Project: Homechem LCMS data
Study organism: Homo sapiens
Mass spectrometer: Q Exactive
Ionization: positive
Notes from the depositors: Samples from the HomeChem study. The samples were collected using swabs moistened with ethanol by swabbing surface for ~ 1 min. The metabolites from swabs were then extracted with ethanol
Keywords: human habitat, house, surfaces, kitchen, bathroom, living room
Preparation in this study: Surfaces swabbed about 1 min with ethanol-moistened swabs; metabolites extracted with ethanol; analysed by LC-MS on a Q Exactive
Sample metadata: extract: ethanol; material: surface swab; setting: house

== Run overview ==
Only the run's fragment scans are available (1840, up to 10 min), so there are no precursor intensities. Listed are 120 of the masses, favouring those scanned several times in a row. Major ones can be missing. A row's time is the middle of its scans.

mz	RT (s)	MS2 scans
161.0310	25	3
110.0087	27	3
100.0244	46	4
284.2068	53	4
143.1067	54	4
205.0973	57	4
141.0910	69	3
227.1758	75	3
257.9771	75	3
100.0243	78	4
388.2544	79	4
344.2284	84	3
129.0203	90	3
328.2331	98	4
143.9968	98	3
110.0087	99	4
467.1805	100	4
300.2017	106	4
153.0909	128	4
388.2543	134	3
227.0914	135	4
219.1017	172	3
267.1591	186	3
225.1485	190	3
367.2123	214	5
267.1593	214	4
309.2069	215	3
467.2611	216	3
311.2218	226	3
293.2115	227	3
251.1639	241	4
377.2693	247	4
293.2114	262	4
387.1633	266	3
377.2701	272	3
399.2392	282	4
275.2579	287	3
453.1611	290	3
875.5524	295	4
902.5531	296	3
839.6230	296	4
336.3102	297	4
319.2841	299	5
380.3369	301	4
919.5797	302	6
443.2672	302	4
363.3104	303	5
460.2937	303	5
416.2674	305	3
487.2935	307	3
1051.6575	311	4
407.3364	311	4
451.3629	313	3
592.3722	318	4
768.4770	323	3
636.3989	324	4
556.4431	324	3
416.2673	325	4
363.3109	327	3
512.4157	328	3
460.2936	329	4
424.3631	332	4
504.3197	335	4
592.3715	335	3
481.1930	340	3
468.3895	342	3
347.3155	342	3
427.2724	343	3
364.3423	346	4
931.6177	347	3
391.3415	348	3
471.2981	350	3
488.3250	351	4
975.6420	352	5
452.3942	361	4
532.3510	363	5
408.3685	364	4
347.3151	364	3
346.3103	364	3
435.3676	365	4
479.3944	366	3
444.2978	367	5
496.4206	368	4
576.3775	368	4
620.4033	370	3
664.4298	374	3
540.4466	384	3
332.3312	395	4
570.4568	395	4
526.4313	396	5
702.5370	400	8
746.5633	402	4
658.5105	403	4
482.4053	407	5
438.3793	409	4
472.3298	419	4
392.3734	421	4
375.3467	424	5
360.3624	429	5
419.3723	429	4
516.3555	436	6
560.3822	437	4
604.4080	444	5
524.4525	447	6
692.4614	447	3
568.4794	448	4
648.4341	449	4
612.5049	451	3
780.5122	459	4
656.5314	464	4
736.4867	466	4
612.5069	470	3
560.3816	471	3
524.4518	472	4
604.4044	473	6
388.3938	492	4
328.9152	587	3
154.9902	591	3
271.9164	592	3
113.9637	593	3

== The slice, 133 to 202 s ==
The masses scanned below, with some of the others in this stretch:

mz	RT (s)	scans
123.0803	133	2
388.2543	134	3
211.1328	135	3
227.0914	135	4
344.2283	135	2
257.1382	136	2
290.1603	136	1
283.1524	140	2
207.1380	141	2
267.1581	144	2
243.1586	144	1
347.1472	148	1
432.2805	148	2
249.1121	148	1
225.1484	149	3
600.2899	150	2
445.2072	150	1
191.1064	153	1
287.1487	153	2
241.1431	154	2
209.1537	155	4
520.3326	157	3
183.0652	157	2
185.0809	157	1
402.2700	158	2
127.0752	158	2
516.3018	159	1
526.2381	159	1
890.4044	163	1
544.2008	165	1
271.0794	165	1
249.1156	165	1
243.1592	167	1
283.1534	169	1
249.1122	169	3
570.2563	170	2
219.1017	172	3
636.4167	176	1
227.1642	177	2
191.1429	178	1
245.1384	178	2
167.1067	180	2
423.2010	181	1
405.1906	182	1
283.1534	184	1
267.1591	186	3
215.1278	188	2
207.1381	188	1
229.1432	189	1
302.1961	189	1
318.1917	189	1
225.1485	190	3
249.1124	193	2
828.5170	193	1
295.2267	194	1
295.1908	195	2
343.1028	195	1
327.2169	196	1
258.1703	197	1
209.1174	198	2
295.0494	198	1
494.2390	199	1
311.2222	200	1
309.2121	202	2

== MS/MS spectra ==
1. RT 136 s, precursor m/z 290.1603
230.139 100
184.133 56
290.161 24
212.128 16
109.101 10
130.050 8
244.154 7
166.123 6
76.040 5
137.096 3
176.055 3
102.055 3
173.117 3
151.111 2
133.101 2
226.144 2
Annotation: Likely formula C13H23NO6 ([M+H]+, ion C13H24NO6+). Likely class: Carboxylic acids and derivatives.
Fragment ions:
  290.161: C13H24NO6+ precursor
  244.154: C12H22NO4+
  230.139: C11H20NO4+
  212.128: C11H18NO3+
  184.133: C10H18NO2+
  166.123: C10H16NO+
  130.050: C5H8NO3+
  109.101: C8H13+
  76.040: C2H6NO2+

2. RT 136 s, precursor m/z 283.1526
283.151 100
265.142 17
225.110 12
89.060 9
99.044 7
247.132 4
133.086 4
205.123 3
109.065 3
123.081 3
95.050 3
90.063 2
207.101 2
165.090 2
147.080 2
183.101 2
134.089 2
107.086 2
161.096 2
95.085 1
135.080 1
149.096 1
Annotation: Tentative composition C13H24NaO5+. A better scan would help confirm this.
Fragment ions:
  283.151: C13H24NaO5+ precursor
  265.142: C13H22NaO4+
  225.110: C10H18NaO4+
  205.123: C13H17O2+
  183.101: C10H15O3+
  165.090: C10H13O2+
  161.096: C11H13O+
  149.096: C10H13O+
  147.080: C10H11O+
  135.080: C9H11O+
  123.081: C8H11O+
  109.065: C7H9O+
  107.086: C8H11+
  99.044: C5H7O2+
  95.085: C7H11+
  95.050: C6H7O+
  89.060: C4H9O2+

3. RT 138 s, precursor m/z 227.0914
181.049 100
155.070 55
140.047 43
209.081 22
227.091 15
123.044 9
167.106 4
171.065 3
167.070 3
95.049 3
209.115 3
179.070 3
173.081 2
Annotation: Tentatively COc1cc(C(=O)CCO)cc(OC)c1O or a related isomer (C11H14O5, [M+H]+). Likely class: Organooxygen compounds.
Fragment ions:
  227.091: C11H15O5+ precursor
  209.081: C11H13O4+
  181.049: C9H9O4+
  155.070: C8H11O3+
  140.047: C7H8O3+•
  123.044: C7H7O2+
Possible structures for C11H14O5 [M+H]+ (probability):
  COc1cc(C(=O)CCO)cc(OC)c1O, p=40%
  not listed, p=60%

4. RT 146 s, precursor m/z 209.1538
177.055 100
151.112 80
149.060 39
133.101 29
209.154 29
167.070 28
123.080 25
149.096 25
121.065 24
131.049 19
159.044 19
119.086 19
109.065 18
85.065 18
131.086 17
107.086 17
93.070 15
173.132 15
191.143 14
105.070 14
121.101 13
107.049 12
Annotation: Ion formula C13H21O2+; adduct and structure open.
Fragment ions:
  209.154: C13H21O2+ precursor
  191.143: C13H19O+
  173.132: C13H17+
  151.112: C10H15O+
  149.096: C10H13O+
  131.086: C10H11+
  123.080: C8H11O+
  121.101: C9H13+
  121.065: C8H9O+
  119.086: C9H11+
  109.065: C7H9O+
  107.086: C8H11+
  107.049: C7H7O+
  105.070: C8H9+
  93.070: C7H9+
  85.065: C5H9O+

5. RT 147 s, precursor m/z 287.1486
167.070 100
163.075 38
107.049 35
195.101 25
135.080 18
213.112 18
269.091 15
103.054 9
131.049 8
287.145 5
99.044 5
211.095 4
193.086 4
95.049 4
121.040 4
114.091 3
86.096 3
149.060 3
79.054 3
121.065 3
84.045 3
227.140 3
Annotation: [M+H]+ of C14H22O6; best candidate, uncertain: COc1cc(CCCO)cc(OC)c1OC(CO)CO. Likely class: Benzene and substituted derivatives.
Fragment ions:
  213.112: C11H17O4+
  195.101: C11H15O3+
  167.070: C9H11O3+
  135.080: C9H11O+
  131.049: C9H7O+
  107.049: C7H7O+
  103.054: C8H7+
  99.044: C5H7O2+
Possible structures for C14H22O6 [M+H]+ (probability):
  COc1cc(CCCO)cc(OC)c1OC(CO)CO, p=66%
  not listed, p=34%

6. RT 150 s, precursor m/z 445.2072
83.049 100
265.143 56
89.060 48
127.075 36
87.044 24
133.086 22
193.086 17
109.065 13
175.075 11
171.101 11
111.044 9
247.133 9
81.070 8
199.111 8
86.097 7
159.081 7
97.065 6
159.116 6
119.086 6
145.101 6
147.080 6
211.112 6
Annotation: Likely formula C21H32O10 ([M+H]+, ion C21H33O10+).
Fragment ions:
  265.143: C15H21O4+
  247.133: C15H19O3+
  211.112: C15H15O+
  199.111: C14H15O+
  193.086: C11H13O3+
  175.075: C11H11O2+
  171.101: C9H15O3+
  159.116: C12H15+
  159.081: C11H11O+
  147.080: C10H11O+
  145.101: C11H13+
  127.075: C7H11O2+
  119.086: C9H11+
  111.044: C6H7O2+
  109.065: C7H9O+
  97.065: C6H9O+
  89.060: C4H9O2+
  87.044: C4H7O2+
  83.049: C5H7O+
  81.070: C6H9+

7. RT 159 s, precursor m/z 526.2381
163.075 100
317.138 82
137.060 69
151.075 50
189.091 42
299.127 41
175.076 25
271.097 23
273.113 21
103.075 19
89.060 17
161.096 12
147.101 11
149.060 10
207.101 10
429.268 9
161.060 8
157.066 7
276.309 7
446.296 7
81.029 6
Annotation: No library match. No confident formula. Fragments with one fitting formula: 147.101 C7H15O3+, 137.060 C8H9O2+, 103.075 C5H11O2+, 89.060 C4H9O2+.

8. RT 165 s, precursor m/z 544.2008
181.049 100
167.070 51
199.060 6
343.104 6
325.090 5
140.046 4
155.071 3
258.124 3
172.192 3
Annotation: Likely formula C24H30O13 ([M+NH4]+, ion C24H34NO13+). Likely class: Tannins.
Fragment ions:
  199.060: C9H11O5+
  181.049: C9H9O4+
  167.070: C9H11O3+
Possible structures for C24H30O13 [M+NH4]+ (probability):
  COc1cc(C(=O)OCC2OC(Oc3c(OC)cc(CO)cc3OC)C(O)C(O)C2O)cc(OC)c1O (in silico), p=18%
  COc1cc(COC2OC(COC(=O)c3cc(OC)c(O)c(OC)c3)C(O)C(O)C2O)cc(OC)c1O (in silico), p=3%
  not listed, p=79%

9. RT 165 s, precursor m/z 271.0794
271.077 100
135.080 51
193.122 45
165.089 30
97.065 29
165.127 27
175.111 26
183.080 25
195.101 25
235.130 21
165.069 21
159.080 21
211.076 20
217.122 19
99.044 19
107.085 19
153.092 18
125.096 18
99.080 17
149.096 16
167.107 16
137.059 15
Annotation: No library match. No confident formula. Fragments with one fitting formula: 135.080 C9H11O+, 125.096 C8H13O+, 107.085 C8H11+, 99.080 C6H11O+, 99.044 C5H7O2+, 97.065 C6H9O+.

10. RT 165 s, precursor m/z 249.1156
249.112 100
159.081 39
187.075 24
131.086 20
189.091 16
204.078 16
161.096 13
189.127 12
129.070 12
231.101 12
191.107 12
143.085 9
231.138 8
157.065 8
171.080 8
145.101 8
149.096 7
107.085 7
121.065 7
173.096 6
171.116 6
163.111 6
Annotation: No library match. No confident formula. Fragments with one fitting formula: 171.116 C13H15+, 145.101 C11H13+, 143.085 C11H11+, 131.086 C10H11+, 129.070 C10H9+, 107.085 C8H11+.

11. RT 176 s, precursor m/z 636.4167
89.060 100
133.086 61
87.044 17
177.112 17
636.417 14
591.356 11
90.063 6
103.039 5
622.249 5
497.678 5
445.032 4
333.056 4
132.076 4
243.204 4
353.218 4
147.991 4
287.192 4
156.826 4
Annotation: Likely formula C28H58O14 ([M+NH4]+, ion C28H62NO14+). Likely class: Organooxygen compounds.
Fragment ions:
  636.417: C28H62NO14+ precursor
  177.112: C8H17O4+
  103.039: C4H7O3+
  89.060: C4H9O2+
  87.044: C4H7O2+
Possible structures for C28H58O14 [M+NH4]+ (probability):
  CCOCCOCCOCCOCCOCCOCCOCCOCCOCCOCCOCCOCCOCCO, p=19%
  OCCOCCOCCOCCOCCOCCOCCCCOCCOCCOCCOCCOCCOCCO (in silico), p=13%
  not listed, p=68%

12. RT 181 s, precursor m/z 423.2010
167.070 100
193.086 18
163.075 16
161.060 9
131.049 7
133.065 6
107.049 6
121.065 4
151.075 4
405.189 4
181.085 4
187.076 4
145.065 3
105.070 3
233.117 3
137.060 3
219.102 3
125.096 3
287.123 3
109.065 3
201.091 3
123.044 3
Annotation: Ion formula C22H31O8+; adduct and structure open. Likely class: Dibenzylbutane lignans.
Fragment ions:
  193.086: C11H13O3+
  167.070: C9H11O3+
  163.075: C10H11O2+
  161.060: C10H9O2+
  151.075: C9H11O2+
  133.065: C9H9O+
  131.049: C9H7O+
  121.065: C8H9O+
  107.049: C7H7O+

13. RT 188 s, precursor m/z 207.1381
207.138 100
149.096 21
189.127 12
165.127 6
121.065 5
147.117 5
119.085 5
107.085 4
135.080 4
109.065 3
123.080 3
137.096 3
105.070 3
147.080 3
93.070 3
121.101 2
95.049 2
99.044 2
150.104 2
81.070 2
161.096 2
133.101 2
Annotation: Ion formula C13H19O2+; adduct and structure open.
Fragment ions:
  207.138: C13H19O2+ precursor
  189.127: C13H17O+
  165.127: C11H17O+
  161.096: C11H13O+
  149.096: C10H13O+
  147.117: C11H15+
  147.080: C10H11O+
  137.096: C9H13O+
  135.080: C9H11O+
  123.080: C8H11O+
  121.101: C9H13+
  121.065: C8H9O+
  119.085: C9H11+
  109.065: C7H9O+
  107.085: C8H11+
  105.070: C8H9+
  99.044: C5H7O2+
  95.049: C6H7O+
  93.070: C7H9+
  81.070: C6H9+

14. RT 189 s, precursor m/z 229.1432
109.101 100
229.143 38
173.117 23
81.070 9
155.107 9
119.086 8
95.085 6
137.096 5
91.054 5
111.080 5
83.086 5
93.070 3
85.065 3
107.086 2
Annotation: Likely formula C12H20O4 ([M+H]+, ion C12H21O4+).
Fragment ions:
  229.143: C12H21O4+ precursor
  173.117: C9H17O3+
  155.107: C9H15O2+
  137.096: C9H13O+
  119.086: C9H11+
  111.080: C7H11O+
  109.101: C8H13+
  95.085: C7H11+
  91.054: C7H7+
  83.086: C6H11+
  81.070: C6H9+

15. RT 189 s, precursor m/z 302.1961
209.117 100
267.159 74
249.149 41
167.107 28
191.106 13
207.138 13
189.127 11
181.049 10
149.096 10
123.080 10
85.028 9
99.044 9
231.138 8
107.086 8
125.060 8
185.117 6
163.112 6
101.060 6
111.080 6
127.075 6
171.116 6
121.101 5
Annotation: Likely formula C15H24O5 ([M+NH4]+, ion C15H28NO5+).
Fragment ions:
  267.159: C15H23O4+
  249.149: C15H21O3+
  231.138: C15H19O2+
  209.117: C12H17O3+
  207.138: C13H19O2+
  191.106: C12H15O2+
  189.127: C13H17O+
  185.117: C10H17O3+
  171.116: C13H15+
  167.107: C10H15O2+
  163.112: C11H15O+
  149.096: C10H13O+
  127.075: C7H11O2+
  125.060: C7H9O2+
  123.080: C8H11O+
  121.101: C9H13+
  111.080: C7H11O+
  107.086: C8H11+
  101.060: C5H9O2+
  99.044: C5H7O2+
  85.028: C4H5O2+

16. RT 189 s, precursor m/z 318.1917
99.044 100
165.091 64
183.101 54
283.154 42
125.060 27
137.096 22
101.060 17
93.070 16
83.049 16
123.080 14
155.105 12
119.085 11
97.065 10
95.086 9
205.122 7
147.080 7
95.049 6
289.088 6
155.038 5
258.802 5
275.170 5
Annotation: Likely formula C15H24O6 ([M+NH4]+, ion C15H28NO6+).
Fragment ions:
  283.154: C15H23O5+
  205.122: C13H17O2+
  183.101: C10H15O3+
  165.091: C10H13O2+
  147.080: C10H11O+
  137.096: C9H13O+
  125.060: C7H9O2+
  123.080: C8H11O+
  119.085: C9H11+
  101.060: C5H9O2+
  99.044: C5H7O2+
  97.065: C6H9O+
  95.086: C7H11+
  95.049: C6H7O+
  93.070: C7H9+
  83.049: C5H7O+

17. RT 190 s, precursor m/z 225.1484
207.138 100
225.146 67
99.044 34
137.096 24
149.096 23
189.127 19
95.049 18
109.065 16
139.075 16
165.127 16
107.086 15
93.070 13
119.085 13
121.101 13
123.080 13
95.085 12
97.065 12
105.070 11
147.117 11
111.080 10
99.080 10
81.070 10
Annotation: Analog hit: 2-(6-hydroxy-6-methyloctyl)-2H-furan-5-one | CCC(C)(O)CCCCCC1C=CC(=O)O1 | [M+H-H2O]+ | delta +15.9949 | +O. That gives C13H21O3+. The scaffold is a hypothesis.
Fragment ions:
  225.146: C13H21O3+ precursor
  207.138: C13H19O2+
  189.127: C13H17O+
  165.127: C11H17O+
  149.096: C10H13O+
  147.117: C11H15+
  139.075: C8H11O2+
  137.096: C9H13O+
  123.080: C8H11O+
  121.101: C9H13+
  119.085: C9H11+
  111.080: C7H11O+
  109.065: C7H9O+
  107.086: C8H11+
  105.070: C8H9+
  99.080: C6H11O+
  99.044: C5H7O2+
  97.065: C6H9O+
  95.085: C7H11+
  95.049: C6H7O+
  93.070: C7H9+
  81.070: C6H9+

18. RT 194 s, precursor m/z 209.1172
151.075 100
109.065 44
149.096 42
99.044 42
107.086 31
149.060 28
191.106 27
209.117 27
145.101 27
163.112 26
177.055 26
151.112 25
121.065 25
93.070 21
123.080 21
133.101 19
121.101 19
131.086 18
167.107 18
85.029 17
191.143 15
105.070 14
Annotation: Ion formula C12H17O3+; adduct and structure open.
Fragment ions:
  209.117: C12H17O3+ precursor
  191.106: C12H15O2+
  167.107: C10H15O2+
  163.112: C11H15O+
  151.112: C10H15O+
  151.075: C9H11O2+
  149.096: C10H13O+
  149.060: C9H9O2+
  145.101: C11H13+
  131.086: C10H11+
  123.080: C8H11O+
  121.101: C9H13+
  121.065: C8H9O+
  109.065: C7H9O+
  107.086: C8H11+
  105.070: C8H9+
  99.044: C5H7O2+
  93.070: C7H9+
  85.029: C4H5O2+

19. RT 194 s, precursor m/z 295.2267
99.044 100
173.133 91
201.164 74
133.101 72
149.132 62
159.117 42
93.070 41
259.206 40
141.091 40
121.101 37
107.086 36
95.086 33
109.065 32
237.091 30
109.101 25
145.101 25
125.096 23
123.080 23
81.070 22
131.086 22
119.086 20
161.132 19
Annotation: Likely formula C18H30O3 ([M+H]+, ion C18H31O3+).
Fragment ions:
  259.206: C18H27O+
  201.164: C15H21+
  161.132: C12H17+
  159.117: C12H15+
  149.132: C11H17+
  145.101: C11H13+
  141.091: C8H13O2+
  131.086: C10H11+
  125.096: C8H13O+
  123.080: C8H11O+
  121.101: C9H13+
  119.086: C9H11+
  109.101: C8H13+
  109.065: C7H9O+
  107.086: C8H11+
  99.044: C5H7O2+
  95.086: C7H11+
  93.070: C7H9+
  81.070: C6H9+

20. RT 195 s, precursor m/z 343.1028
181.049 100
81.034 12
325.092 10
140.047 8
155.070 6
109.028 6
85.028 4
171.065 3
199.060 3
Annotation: Ion formula C15H19O9+; adduct and structure open. Likely class: Tannins.
Fragment ions:
  325.092: C15H17O8+
  181.049: C9H9O4+
  155.070: C8H11O3+
  109.028: C6H5O2+
  85.028: C4H5O2+
  81.034: C5H5O+

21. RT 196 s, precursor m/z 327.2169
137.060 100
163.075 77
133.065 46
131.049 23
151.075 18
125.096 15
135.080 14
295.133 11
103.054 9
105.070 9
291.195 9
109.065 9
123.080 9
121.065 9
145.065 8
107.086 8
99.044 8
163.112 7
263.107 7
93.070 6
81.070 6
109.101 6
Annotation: Ion formula C18H31O5+; adduct and structure open.
Fragment ions:
  291.195: C18H27O3+
  163.112: C11H15O+
  163.075: C10H11O2+
  151.075: C9H11O2+
  145.065: C10H9O+
  137.060: C8H9O2+
  135.080: C9H11O+
  133.065: C9H9O+
  131.049: C9H7O+
  125.096: C8H13O+
  123.080: C8H11O+
  121.065: C8H9O+
  109.101: C8H13+
  109.065: C7H9O+
  107.086: C8H11+
  105.070: C8H9+
  103.054: C8H7+
  99.044: C5H7O2+
  93.070: C7H9+
  81.070: C6H9+

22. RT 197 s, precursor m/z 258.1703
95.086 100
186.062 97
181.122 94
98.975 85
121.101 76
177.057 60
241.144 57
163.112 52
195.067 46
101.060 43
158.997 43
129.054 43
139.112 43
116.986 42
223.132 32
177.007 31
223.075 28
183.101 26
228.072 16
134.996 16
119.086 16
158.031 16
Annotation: Likely formula C13H20O4 ([M+NH4]+, ion C13H24NO4+).
Fragment ions:
  241.144: C13H21O4+
  223.132: C13H19O3+
  183.101: C10H15O3+
  181.122: C11H17O2+
  163.112: C11H15O+
  139.112: C9H15O+
  129.054: C6H9O3+
  121.101: C9H13+
  119.086: C9H11+
  101.060: C5H9O2+
  95.086: C7H11+

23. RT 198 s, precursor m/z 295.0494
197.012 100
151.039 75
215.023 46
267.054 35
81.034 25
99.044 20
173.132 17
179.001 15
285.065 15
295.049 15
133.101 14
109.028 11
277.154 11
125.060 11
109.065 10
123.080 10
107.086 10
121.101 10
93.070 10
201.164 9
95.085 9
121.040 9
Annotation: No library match. No confident formula. Mass differences fit CO to 267.054. Fragments with one fitting formula: 125.060 C7H9O2+, 123.080 C8H11O+, 109.065 C7H9O+, 109.028 C6H5O2+, 107.086 C8H11+, 99.044 C5H7O2+, 95.085 C7H11+, 93.070 C7H9+, 81.034 C5H5O+.

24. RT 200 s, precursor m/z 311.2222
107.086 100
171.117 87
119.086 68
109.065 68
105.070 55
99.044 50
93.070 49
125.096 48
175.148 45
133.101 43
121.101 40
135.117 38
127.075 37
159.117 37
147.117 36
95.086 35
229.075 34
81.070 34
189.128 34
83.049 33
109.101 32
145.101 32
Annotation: Ion formula C18H31O4+; adduct and structure open.
Fragment ions:
  175.148: C13H19+
  171.117: C13H15+
  159.117: C12H15+
  147.117: C11H15+
  145.101: C11H13+
  135.117: C10H15+
  127.075: C7H11O2+
  125.096: C8H13O+
  121.101: C9H13+
  119.086: C9H11+
  109.101: C8H13+
  109.065: C7H9O+
  107.086: C8H11+
  105.070: C8H9+
  99.044: C5H7O2+
  95.086: C7H11+
  93.070: C7H9+
  83.049: C5H7O+
  81.070: C6H9+

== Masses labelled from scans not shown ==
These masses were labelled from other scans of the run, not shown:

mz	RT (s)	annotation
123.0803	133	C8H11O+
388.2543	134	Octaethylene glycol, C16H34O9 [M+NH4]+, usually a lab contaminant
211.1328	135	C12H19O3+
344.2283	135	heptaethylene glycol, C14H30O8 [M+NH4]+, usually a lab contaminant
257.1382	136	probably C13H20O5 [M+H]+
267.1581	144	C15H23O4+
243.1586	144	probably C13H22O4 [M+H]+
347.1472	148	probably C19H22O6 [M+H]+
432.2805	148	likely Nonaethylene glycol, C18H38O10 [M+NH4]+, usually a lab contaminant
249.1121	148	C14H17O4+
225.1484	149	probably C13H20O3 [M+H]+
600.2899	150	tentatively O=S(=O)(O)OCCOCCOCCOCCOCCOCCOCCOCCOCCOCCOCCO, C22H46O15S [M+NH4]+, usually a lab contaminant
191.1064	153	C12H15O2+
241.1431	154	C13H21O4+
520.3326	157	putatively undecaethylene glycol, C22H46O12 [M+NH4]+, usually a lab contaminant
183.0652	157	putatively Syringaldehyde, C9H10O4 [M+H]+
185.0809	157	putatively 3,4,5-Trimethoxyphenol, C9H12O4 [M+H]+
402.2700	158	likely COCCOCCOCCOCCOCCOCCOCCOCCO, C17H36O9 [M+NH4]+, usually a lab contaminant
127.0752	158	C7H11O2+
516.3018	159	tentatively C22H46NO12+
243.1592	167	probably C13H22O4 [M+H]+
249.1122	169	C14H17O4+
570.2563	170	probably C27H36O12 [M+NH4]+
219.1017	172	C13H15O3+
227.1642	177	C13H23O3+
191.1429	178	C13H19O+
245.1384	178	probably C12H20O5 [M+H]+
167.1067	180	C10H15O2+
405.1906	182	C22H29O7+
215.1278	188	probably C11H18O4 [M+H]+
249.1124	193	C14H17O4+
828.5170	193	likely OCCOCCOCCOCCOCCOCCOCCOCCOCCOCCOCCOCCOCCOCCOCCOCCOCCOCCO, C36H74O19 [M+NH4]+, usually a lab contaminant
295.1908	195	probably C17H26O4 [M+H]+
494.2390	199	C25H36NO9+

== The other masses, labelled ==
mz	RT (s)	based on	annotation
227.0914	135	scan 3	tentatively COc1cc(C(=O)CCO)cc(OC)c1O or an isomer, C11H14O5 [M+H]+
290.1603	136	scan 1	probably C13H23NO6 [M+H]+
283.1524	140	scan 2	tentatively C13H24NaO5+
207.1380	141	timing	probably [M+H-2H2O]+ of the molecule that gives 243.1586 (C13H22O4)
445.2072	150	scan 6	probably C21H32O10 [M+H]+
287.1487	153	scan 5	tentatively COc1cc(CCCO)cc(OC)c1OC(CO)CO, C14H22O6 [M+H]+
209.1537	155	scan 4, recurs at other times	C13H21O2+ (perhaps background, or a peak's tail)
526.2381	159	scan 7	unlabelled
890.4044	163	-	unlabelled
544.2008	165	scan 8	probably C24H30O13 [M+NH4]+
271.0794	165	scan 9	unlabelled
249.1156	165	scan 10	unlabelled
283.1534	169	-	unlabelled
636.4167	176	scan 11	probably C28H58O14 [M+NH4]+
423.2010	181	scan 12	C22H31O8+
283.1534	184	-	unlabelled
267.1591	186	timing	probably [M+H-H2O]+ of the molecule that gives 302.1961 (C15H24O5)
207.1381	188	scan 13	C13H19O2+
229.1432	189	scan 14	probably C12H20O4 [M+H]+
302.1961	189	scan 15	probably C15H24O5 [M+NH4]+
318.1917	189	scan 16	probably C15H24O6 [M+NH4]+
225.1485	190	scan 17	C13H21O3+
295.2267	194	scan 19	probably C18H30O3 [M+H]+
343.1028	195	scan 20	C15H19O9+
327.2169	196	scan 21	C18H31O5+
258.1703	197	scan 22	probably C13H20O4 [M+NH4]+
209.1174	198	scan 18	C12H17O3+
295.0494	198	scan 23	unlabelled
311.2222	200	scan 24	C18H31O4+
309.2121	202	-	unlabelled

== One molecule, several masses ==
- At 144 s, 2 masses probably come from one molecule, C13H22O4: 243.1586 [M+H]+ and 207.1380 [M+H-2H2O]+.
- At 189 s, 2 masses probably come from one molecule, C15H24O5: 302.1961 [M+NH4]+ and 267.1591 [M+H-H2O]+.